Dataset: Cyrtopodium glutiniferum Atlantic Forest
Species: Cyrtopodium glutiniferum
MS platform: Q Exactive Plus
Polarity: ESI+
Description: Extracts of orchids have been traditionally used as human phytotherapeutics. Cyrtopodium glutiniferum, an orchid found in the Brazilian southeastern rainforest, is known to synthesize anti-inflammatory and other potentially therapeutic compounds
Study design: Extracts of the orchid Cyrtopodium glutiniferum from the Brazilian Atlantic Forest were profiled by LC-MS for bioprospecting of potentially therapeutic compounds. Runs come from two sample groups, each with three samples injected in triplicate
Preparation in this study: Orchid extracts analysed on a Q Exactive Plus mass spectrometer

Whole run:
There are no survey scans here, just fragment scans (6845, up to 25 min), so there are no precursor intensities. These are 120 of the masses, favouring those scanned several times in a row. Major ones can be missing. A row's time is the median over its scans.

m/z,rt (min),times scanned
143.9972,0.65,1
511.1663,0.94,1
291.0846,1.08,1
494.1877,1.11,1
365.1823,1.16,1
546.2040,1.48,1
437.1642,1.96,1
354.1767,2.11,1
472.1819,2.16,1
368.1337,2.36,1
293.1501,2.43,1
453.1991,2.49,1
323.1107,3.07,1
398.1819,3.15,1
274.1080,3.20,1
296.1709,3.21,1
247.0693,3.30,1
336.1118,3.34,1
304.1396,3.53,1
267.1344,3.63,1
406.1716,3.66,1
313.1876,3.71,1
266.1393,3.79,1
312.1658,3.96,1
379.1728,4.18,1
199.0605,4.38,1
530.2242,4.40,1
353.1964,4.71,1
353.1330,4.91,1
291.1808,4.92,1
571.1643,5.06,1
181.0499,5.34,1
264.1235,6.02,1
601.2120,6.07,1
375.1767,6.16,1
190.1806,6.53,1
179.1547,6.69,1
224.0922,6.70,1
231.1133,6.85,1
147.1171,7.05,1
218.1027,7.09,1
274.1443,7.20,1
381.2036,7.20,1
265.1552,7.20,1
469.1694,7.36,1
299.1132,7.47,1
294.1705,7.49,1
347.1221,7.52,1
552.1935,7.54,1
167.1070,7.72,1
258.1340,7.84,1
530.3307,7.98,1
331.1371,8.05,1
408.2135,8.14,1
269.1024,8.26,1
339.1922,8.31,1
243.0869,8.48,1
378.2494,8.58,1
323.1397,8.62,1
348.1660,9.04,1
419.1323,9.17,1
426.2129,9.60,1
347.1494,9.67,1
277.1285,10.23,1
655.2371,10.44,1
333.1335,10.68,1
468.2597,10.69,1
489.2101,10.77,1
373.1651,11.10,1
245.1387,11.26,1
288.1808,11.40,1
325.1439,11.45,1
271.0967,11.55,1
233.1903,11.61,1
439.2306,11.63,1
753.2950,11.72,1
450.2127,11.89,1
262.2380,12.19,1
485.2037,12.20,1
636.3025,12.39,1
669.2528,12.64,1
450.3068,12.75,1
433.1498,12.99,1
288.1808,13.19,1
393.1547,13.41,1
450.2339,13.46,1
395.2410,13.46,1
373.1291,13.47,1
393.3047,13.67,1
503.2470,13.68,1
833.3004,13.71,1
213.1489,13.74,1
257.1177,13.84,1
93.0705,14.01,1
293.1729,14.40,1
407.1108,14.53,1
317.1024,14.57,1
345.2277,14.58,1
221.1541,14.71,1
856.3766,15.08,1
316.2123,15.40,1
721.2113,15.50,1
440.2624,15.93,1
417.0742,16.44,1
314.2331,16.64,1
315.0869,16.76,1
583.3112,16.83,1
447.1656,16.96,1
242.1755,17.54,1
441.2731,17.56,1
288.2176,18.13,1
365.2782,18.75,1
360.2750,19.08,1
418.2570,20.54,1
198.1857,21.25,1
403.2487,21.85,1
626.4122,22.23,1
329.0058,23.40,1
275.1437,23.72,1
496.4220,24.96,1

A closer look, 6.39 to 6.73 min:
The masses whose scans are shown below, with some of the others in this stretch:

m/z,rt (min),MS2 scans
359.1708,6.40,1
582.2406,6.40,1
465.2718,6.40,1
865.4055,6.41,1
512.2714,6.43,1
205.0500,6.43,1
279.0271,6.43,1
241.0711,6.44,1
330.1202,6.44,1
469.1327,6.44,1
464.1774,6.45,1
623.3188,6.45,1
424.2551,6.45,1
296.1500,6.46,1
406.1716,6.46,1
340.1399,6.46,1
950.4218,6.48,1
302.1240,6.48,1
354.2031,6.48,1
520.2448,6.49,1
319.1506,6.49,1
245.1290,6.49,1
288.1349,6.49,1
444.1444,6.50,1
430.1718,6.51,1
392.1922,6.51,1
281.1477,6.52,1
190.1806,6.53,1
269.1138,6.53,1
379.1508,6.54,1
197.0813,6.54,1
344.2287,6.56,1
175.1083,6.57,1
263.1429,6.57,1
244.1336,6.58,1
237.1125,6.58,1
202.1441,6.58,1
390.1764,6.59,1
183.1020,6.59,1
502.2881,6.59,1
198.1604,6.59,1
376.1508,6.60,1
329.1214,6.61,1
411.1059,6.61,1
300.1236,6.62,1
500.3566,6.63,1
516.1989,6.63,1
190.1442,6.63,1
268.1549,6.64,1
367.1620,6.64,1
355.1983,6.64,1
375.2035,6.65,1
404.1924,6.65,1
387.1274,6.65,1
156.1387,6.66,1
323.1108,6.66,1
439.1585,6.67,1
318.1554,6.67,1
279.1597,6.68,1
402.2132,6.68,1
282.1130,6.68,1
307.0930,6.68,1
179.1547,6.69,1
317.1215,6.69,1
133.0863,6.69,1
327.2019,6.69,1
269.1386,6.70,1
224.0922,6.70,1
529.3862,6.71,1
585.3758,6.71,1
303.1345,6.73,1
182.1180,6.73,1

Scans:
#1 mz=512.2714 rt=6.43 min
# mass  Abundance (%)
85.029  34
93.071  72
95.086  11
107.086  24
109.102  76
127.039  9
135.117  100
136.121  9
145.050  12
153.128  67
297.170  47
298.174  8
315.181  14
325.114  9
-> Ion C22H42NO12+, likely [M+NH4]+ of C22H38O12; structure open. Estimated probability 0.96. Likely class: Prenol lipids.
Annotated peaks: 325.114 C12H21O10+; 315.181 C16H27O6+; 153.128 C10H17O+; 145.050 C6H9O4+; 135.117 C10H15+; 127.039 C6H7O3+; 109.102 C8H13+; 107.086 C8H11+; 95.086 C7H11+; 93.071 C7H9+; 85.029 C4H5O2+

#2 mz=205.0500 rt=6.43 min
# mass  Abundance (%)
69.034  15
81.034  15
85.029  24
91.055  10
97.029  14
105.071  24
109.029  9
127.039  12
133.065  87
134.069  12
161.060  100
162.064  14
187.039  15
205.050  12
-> The ion is C11H9O4+. Estimated probability 1.00.
Annotated peaks: 205.050 C11H9O4+ precursor; 187.039 C11H7O3+; 161.060 C10H9O2+; 133.065 C9H9O+; 109.029 C6H5O2+; 105.071 C8H9+; 97.029 C5H5O2+; 91.055 C7H7+; 85.029 C4H5O2+; 81.034 C5H5O+; 69.034 C4H5O+

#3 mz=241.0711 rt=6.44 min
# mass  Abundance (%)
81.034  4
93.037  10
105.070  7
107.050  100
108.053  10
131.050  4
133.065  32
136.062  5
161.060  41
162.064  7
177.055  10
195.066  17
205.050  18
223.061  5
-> [M+H]+ of C11H12O6; probably Eucomic acid, O=C(O)CC(O)(Cc1ccc(O)cc1)C(=O)O or a near isomer. Estimated probability 0.72. Likely class: Phenylpropanoic acids.
Annotated peaks: 223.061 C11H11O5+; 205.050 C11H9O4+; 195.066 C10H11O4+; 177.055 C10H9O3+; 161.060 C10H9O2+; 133.065 C9H9O+; 131.050 C9H7O+; 107.050 C7H7O+; 105.070 C8H9+; 81.034 C5H5O+
Possible structures for C11H12O6 [M+H]+ (probability): 0.36 Eucomic acid, O=C(O)CC(O)(Cc1ccc(O)cc1)C(=O)O; 0.04 2-hydroxy-2-[2-(4-hydroxyphenyl)ethyl]propanedioic acid, O=C(O)C(O)(CCc1ccc(O)cc1)C(=O)O; 0.03 O=C(O)C(Cc1ccc(O)c(CO)c1)C(=O)O; 0.57 none of these

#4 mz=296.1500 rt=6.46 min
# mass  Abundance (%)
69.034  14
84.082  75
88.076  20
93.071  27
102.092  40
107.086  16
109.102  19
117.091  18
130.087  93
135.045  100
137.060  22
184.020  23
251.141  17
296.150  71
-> The ion is C15H22NO5+. Estimated probability 0.92.
Annotated peaks: 296.150 C15H22NO5+ precursor; 137.060 C8H9O2+; 135.045 C8H7O2+; 130.087 C6H12NO2+; 117.091 C6H13O2+; 109.102 C8H13+; 107.086 C8H11+; 102.092 C5H12NO+; 93.071 C7H9+; 88.076 C4H10NO+; 84.082 C5H10N+; 69.034 C4H5O+

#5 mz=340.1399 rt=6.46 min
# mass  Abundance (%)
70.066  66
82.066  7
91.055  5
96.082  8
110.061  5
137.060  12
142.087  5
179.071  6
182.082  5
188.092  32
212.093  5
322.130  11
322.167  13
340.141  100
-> The ion is C16H22NO7+. Estimated probability 0.94.
Annotated peaks: 340.141 C16H22NO7+ precursor; 322.130 C16H20NO6+; 212.093 C10H14NO4+; 188.092 C8H14NO4+; 182.082 C9H12NO3+; 179.071 C10H11O3+; 142.087 C7H12NO2+; 137.060 C8H9O2+; 110.061 C6H8NO+; 96.082 C6H10N+; 91.055 C7H7+; 82.066 C5H8N+; 70.066 C4H8N+

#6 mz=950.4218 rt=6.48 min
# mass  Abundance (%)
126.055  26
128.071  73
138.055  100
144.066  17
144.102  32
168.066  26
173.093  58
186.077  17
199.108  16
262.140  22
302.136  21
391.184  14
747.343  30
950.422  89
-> Ion C39H64N7O20+, likely [M+H]+ of C39H63N7O20; structure open. Estimated probability 0.96. Likely class: Carboxylic acids and derivatives.
Annotated peaks: 950.422 C39H64N7O20+ precursor; 302.136 C12H20N3O6+; 262.140 C10H20N3O5+; 199.108 C9H15N2O3+; 186.077 C8H12NO4+; 173.093 C7H13N2O3+; 168.066 C8H10NO3+; 144.102 C7H14NO2+; 144.066 C6H10NO3+; 138.055 C7H8NO2+; 128.071 C6H10NO2+; 126.055 C6H8NO2+
Possible structures for C39H63N7O20 [M+H]+ (probability): 0.54 Cymbidine A, CC(=O)NC1C(OC2C3COC(O3)C(NC(C)=O)C2OC(C)C(=O)NC(C(=O)NC(CCC(=O)NC(CCCC(N)C(=O)O)C(=O)NC(C)C(=O)O)C(=O)O)C(C)C)OC(CO)C(O)C1O; 0.46 none of these

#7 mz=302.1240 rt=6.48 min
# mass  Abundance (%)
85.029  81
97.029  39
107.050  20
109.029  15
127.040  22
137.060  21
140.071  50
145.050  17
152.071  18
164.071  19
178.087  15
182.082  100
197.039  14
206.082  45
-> Ion C13H20NO7+, likely [M+H]+ of C13H19NO7; structure open. Estimated probability 0.94.
Annotated peaks: 206.082 C11H12NO3+; 182.082 C9H12NO3+; 178.087 C10H12NO2+; 164.071 C9H10NO2+; 152.071 C8H10NO2+; 145.050 C6H9O4+; 140.071 C7H10NO2+; 137.060 C8H9O2+; 127.040 C6H7O3+; 109.029 C6H5O2+; 107.050 C7H7O+; 97.029 C5H5O2+; 85.029 C4H5O2+
Possible structures for C13H19NO7 [M+H]+ (probability): 0.20 CCC1=C(C)C(=O)N(C2OC(CO)C(O)C(O)C2O)C1=O; 0.80 none of these

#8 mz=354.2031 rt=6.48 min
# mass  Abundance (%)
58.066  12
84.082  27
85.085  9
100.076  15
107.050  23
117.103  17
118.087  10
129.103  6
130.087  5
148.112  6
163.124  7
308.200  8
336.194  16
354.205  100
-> Level 4: C17H27N3O5 | [M+H]+.
Annotated peaks: 354.205 C17H28N3O5+ precursor; 336.194 C17H26N3O4+; 163.124 C10H15N2+; 148.112 C10H14N+; 130.087 C6H12NO2+; 129.103 C6H13N2O+; 118.087 C5H12NO2+; 117.103 C5H13N2O+; 107.050 C7H7O+; 100.076 C5H10NO+; 84.082 C5H10N+; 58.066 C3H8N+

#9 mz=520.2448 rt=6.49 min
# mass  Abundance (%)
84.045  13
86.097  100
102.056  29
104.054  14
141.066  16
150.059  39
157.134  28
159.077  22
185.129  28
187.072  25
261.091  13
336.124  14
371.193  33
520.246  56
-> Ion C21H38N5O8S+, likely [M+H]+ of C21H37N5O8S; structure open. Estimated probability 1.00. Likely class: Polypeptides.
Annotated peaks: 520.246 C21H38N5O8S+ precursor; 371.193 C16H27N4O6+; 336.124 C12H22N3O6S+; 261.091 C10H17N2O4S+; 187.072 C7H11N2O4+; 185.129 C9H17N2O2+; 159.077 C6H11N2O3+; 157.134 C8H17N2O+; 150.059 C5H12NO2S+; 141.066 C6H9N2O2+; 104.054 C4H10NS+; 102.056 C4H8NO2+; 86.097 C5H12N+; 84.045 C4H6NO+

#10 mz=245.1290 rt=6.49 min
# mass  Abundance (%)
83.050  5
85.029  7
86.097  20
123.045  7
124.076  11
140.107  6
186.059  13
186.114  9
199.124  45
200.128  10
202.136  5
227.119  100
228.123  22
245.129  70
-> The ion is C14H17N2O2+. Estimated probability 0.98.
Annotated peaks: 245.129 C14H17N2O2+ precursor; 227.119 C14H15N2O+; 199.124 C13H15N2+; 140.107 C8H14NO+; 124.076 C7H10NO+; 123.045 C7H7O2+; 86.097 C5H12N+; 85.029 C4H5O2+; 83.050 C5H7O+

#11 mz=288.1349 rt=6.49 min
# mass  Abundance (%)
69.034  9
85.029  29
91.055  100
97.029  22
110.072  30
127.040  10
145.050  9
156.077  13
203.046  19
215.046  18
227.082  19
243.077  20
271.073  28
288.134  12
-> The ion is C15H18N3O3+. Estimated probability 0.97.
Annotated peaks: 288.134 C15H18N3O3+ precursor; 243.077 C13H11N2O3+; 227.082 C13H11N2O2+; 215.046 C11H7N2O3+; 203.046 C10H7N2O3+; 156.077 C6H10N3O2+; 127.040 C6H7O3+; 110.072 C5H8N3+; 97.029 C5H5O2+; 91.055 C7H7+; 85.029 C4H5O2+; 69.034 C4H5O+

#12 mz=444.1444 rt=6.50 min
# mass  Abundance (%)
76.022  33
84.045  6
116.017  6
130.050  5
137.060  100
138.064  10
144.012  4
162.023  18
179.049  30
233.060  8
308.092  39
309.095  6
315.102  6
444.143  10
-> [M+H]+ of C18H25N3O8S; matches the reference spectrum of C(S)C(NC(=O)CCC(NCc1ccc(O)c(OC)c1)C(=O)O)C(=O)NCC(=O)O.
Annotated peaks: 444.143 C18H26N3O8S+ precursor; 308.092 C10H18N3O6S+ (piece *NC(CCC(=O)NC(CS)C(=O)NCC(=O)O)C(=O)O); 179.049 C5H11N2O3S+ (piece *NC(CS)C(=O)NCC(=O)O); 162.023 C5H8NO3S+ (piece *C(CS)C(=O)NCC(=O)O); 144.012 C5H6NO2S+; 137.060 C8H9O2+ (piece *Cc1ccc(O)c(OC)c1); 130.050 C5H8NO3+; 116.017 C4H6NOS+; 84.045 C4H6NO+; 76.022 C2H6NS+

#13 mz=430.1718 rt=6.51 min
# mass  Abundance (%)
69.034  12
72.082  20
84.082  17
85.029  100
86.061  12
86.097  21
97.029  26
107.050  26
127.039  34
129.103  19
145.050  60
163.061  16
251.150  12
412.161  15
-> The ion is C19H28NO10+. Estimated probability 0.99.
Annotated peaks: 412.161 C19H26NO9+; 251.150 C11H23O6+; 163.061 C6H11O5+; 145.050 C6H9O4+; 127.039 C6H7O3+; 107.050 C7H7O+; 97.029 C5H5O2+; 86.097 C5H12N+; 86.061 C4H8NO+; 85.029 C4H5O2+; 84.082 C5H10N+; 72.082 C4H10N+; 69.034 C4H5O+

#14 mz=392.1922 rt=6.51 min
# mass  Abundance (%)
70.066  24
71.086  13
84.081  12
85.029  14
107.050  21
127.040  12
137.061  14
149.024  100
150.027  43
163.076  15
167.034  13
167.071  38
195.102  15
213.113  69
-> The ion is C17H30NO9+. Estimated probability 0.95.
Annotated peaks: 213.113 C11H17O4+; 195.102 C11H15O3+; 167.071 C9H11O3+; 167.034 C8H7O4+; 163.076 C10H11O2+; 149.024 C8H5O3+; 137.061 C8H9O2+; 127.040 C6H7O3+; 107.050 C7H7O+; 85.029 C4H5O2+; 71.086 C5H11+

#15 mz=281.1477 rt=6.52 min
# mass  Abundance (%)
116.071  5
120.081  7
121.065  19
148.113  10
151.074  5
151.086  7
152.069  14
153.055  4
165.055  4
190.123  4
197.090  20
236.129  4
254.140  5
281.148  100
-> Tentative composition C12H22N2NaO4+. Estimated probability 0.65.
Annotated peaks: 281.148 C12H22N2NaO4+ precursor; 197.090 C7H14N2NaO3+; 190.123 C12H16NO+; 165.055 C9H9O3+; 153.055 C8H9O3+; 152.069 C6H11NNaO2+; 151.074 C7H12NaO2+; 148.113 C10H14N+; 121.065 C8H9O+; 120.081 C8H10N+; 116.071 C5H10NO2+

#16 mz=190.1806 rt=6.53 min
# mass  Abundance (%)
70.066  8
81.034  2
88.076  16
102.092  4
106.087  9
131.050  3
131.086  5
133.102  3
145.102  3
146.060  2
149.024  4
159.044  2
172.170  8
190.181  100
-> The ion is C10H24NO2+. Estimated probability 1.00.
Annotated peaks: 190.181 C10H24NO2+ precursor; 172.170 C10H22NO+

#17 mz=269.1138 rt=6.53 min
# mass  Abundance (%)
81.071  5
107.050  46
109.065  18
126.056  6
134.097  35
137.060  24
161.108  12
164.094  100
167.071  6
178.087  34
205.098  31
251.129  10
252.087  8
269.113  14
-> Ion C12H17N2O5+, likely [M+H]+ of C12H16N2O5; structure open. Estimated probability 0.92. Likely class: Carboxylic acids and derivatives. This scan alone may not settle the call.
Annotated peaks: 269.113 C12H17N2O5+ precursor; 252.087 C12H14NO5+; 205.098 C11H13N2O2+; 178.087 C10H12NO2+; 167.071 C9H11O3+; 164.094 C6H14NO4+; 161.108 C10H13N2+; 137.060 C8H9O2+; 134.097 C9H12N+; 126.056 C6H8NO2+; 109.065 C7H9O+; 107.050 C7H7O+; 81.071 C6H9+
Possible structures for C12H16N2O5 [M+H]+ (probability): 0.17 NC(CCCCn1c(C=O)ccc1C(=O)O)C(=O)O (in silico); 0.83 none of these

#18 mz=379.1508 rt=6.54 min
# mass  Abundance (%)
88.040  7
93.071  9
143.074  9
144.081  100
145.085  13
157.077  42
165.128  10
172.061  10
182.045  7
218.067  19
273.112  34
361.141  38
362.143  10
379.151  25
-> Ion C18H23N2O7+, likely [M+H]+ of C18H22N2O7; structure open. Estimated probability 0.97. Likely class: Indoles and derivatives.
Annotated peaks: 379.151 C18H23N2O7+ precursor; 361.141 C18H21N2O6+; 218.067 C8H12NO6+; 182.045 C8H8NO4+; 172.061 C7H10NO4+; 165.128 C11H17O+; 157.077 C10H9N2+; 144.081 C10H10N+; 93.071 C7H9+; 88.040 C3H6NO2+
Possible structures for C18H22N2O7 [M+H]+ (probability): 0.06 O=C(CN1Cc2[nH]c3ccccc3c2CC1C(=O)O)C(O)C(O)C(O)CO (in silico); 0.04 O=C(O)C1Cc2c([nH]c3ccccc23)CN1CC1(O)OC(CO)C(O)C1O (in silico); 0.90 none of these

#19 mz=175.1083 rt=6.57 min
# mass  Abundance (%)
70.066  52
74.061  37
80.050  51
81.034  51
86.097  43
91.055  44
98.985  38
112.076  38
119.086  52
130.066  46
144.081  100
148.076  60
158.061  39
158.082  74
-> The ion is C7H15N2O3+.

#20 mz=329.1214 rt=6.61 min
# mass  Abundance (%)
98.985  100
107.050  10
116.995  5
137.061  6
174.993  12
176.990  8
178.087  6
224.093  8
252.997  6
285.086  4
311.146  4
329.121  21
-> Tentative composition C13H22NaO8+. Estimated probability 0.68.
Annotated peaks: 329.121 C13H22NaO8+ precursor; 137.061 C8H9O2+; 107.050 C7H7O+

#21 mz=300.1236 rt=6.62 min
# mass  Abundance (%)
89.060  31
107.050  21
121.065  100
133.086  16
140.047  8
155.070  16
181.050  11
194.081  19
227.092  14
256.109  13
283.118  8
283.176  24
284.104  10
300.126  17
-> Ion C17H18NO4+, likely [M+H]+ of C17H17NO4; structure open. Estimated probability 0.82.
Annotated peaks: 300.126 C17H18NO4+ precursor; 194.081 C10H12NO3+; 181.050 C9H9O4+; 155.070 C8H11O3+; 121.065 C8H9O+; 107.050 C7H7O+

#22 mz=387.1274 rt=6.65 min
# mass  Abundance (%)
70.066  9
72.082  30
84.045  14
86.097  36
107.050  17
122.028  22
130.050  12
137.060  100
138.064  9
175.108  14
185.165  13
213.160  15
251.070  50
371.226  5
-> By mass alone: 130.050 C5H8NO3+, 107.050 C7H7O+, 86.097 C5H12N+, 84.045 C4H6NO+, 72.082 C4H10N+, 70.066 C4H8N+. No formula scored well. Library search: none.

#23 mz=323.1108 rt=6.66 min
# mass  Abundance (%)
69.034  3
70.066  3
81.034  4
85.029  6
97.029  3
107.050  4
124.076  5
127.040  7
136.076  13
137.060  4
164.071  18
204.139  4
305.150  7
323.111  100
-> By mass alone: 136.076 C8H10NO+, 127.040 C6H7O3+, 124.076 C7H10NO+, 107.050 C7H7O+, 97.029 C5H5O2+, 85.029 C4H5O2+, 81.034 C5H5O+, 70.066 C4H8N+, 69.034 C4H5O+. No formula scored well. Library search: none.

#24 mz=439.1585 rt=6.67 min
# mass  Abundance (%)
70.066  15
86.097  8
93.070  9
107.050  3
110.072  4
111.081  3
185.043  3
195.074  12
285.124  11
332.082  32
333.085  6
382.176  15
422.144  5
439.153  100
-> By mass alone: 111.081 C7H11O+, 110.072 C5H8N3+, 107.050 C7H7O+, 93.070 C7H9+, 86.097 C5H12N+, 70.066 C4H8N+. No formula scored well. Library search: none.

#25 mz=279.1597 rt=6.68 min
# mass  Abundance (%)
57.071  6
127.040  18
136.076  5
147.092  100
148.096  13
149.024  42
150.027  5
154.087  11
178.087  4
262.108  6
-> Ion C16H23O4+, likely [M+H]+ of C16H22O4; structure open. Much of the strong signal is not assigned to this ion.

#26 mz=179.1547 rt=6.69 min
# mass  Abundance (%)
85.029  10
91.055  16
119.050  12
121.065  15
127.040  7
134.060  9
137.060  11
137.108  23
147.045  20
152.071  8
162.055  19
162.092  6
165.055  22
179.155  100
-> Ion C11H19N2+, likely [M+H]+ of C11H18N2; structure open.

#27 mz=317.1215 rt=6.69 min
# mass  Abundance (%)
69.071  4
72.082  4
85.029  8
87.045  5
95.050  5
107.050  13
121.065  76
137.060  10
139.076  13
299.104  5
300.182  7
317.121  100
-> Ion C12H22NaO8+, likely [M+Na]+ of C12H22O8; structure open. Another ion of the same compound would help confirm this. Estimated probability 0.80.
Annotated peaks: 317.121 C12H22NaO8+ precursor; 139.076 C8H11O2+; 137.060 C8H9O2+; 121.065 C8H9O+; 107.050 C7H7O+; 95.050 C6H7O+; 87.045 C4H7O2+; 85.029 C4H5O2+; 69.071 C5H9+

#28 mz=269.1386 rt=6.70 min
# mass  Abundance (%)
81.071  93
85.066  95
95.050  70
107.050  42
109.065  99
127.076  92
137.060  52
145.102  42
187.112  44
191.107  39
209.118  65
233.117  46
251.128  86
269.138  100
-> Losses from the precursor: H2O to 251.128, 2 H2O to 233.117, C2H4O2 to 209.118. By mass alone: 145.102 C11H13+, 127.076 C7H11O2+, 109.065 C7H9O+, 107.050 C7H7O+, 95.050 C6H7O+, 85.066 C5H9O+, 81.071 C6H9+. No formula scored well. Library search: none.

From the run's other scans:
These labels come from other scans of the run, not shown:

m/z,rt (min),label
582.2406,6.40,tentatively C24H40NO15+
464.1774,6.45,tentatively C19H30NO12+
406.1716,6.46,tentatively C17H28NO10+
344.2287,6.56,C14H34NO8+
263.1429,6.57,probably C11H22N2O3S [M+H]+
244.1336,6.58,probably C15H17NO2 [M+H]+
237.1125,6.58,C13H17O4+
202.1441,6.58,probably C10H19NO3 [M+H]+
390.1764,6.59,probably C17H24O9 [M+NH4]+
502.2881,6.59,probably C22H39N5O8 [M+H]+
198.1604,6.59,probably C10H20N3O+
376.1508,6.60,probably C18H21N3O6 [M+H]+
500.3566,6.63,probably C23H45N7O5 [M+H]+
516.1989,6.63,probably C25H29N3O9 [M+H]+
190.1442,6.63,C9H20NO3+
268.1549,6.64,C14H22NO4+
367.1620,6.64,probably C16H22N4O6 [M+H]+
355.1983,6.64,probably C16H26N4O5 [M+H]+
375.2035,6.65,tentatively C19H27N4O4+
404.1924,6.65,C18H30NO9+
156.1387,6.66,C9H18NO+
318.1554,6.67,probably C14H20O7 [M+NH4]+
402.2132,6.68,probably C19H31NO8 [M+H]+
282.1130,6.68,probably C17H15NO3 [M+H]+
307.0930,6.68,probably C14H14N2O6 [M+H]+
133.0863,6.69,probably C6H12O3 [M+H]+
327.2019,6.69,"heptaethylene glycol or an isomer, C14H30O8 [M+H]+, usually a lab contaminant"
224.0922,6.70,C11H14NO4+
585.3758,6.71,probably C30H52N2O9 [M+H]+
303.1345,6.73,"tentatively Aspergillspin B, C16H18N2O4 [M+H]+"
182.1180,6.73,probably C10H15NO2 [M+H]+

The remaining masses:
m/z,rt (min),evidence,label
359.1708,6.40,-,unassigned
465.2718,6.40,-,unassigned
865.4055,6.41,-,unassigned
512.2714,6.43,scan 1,probably C22H38O12 [M+NH4]+
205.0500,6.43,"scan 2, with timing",probably [M+H-2H2O]+ of the molecule that gives 241.0711 (likely Eucomic acid or an isomer)
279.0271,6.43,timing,probably [M+K]+ of the molecule that gives 241.0711 (likely Eucomic acid or an isomer)
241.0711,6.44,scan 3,"likely Eucomic acid or an isomer, C11H12O6 [M+H]+"
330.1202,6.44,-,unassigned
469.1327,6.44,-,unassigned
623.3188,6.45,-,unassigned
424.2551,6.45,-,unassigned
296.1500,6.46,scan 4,C15H22NO5+
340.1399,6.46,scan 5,C16H22NO7+
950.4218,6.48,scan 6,probably C39H63N7O20 [M+H]+
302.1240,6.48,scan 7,probably C13H19NO7 [M+H]+
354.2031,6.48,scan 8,probably C17H27N3O5 [M+H]+
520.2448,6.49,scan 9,probably C21H37N5O8S [M+H]+
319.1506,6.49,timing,probably [M+NH4]+ of the molecule that gives 302.1240 (C13H19NO7)
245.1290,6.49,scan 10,C14H17N2O2+
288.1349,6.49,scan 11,C15H18N3O3+
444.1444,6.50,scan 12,"putatively COc1cc(CNC(CCC(=O)NC(CS)C(=O)NCC(=O)O)C(=O)O)ccc1O, C18H25N3O8S [M+H]+"
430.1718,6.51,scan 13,C19H28NO10+
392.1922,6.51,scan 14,C17H30NO9+
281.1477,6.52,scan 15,tentatively C12H22N2NaO4+
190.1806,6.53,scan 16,C10H24NO2+
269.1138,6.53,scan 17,probably C12H16N2O5 [M+H]+
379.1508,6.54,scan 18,probably C18H22N2O7 [M+H]+
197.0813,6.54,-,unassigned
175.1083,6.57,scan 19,probably C7H15N2O3+
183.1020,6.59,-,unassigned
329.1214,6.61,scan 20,tentatively C13H22NaO8+
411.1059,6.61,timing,probably [M+K]+ of the molecule that gives 390.1764 (C17H24O9)
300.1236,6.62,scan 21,probably C17H17NO4 [M+H]+
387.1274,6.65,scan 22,unassigned
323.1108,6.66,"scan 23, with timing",probably [M+Na]+ of the molecule that gives 318.1554 (C14H20O7)
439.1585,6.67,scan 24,unassigned
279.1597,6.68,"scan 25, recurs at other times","probably C16H22O4 [M+H]+ (the spectrum may be mixed) (perhaps background, or a peak's tail)"
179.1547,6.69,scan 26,probably C11H18N2 [M+H]+
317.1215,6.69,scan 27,probably C12H22O8 [M+Na]+
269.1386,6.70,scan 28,unassigned
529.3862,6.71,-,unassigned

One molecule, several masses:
- At 6.44 min, 3 masses probably come from one molecule, likely Eucomic acid or an isomer (C11H12O6): 241.0711 [M+H]+, 279.0271 [M+K]+ and 205.0500 [M+H-2H2O]+.
- At 6.48 min, 2 masses probably come from one molecule, C13H19NO7: 302.1240 [M+H]+ and 319.1506 [M+NH4]+.
- At 6.59 min, 2 masses probably come from one molecule, C17H24O9: 390.1764 [M+NH4]+ and 411.1059 [M+K]+.
- At 6.67 min, 2 masses probably come from one molecule, C14H20O7: 318.1554 [M+NH4]+ and 323.1108 [M+Na]+.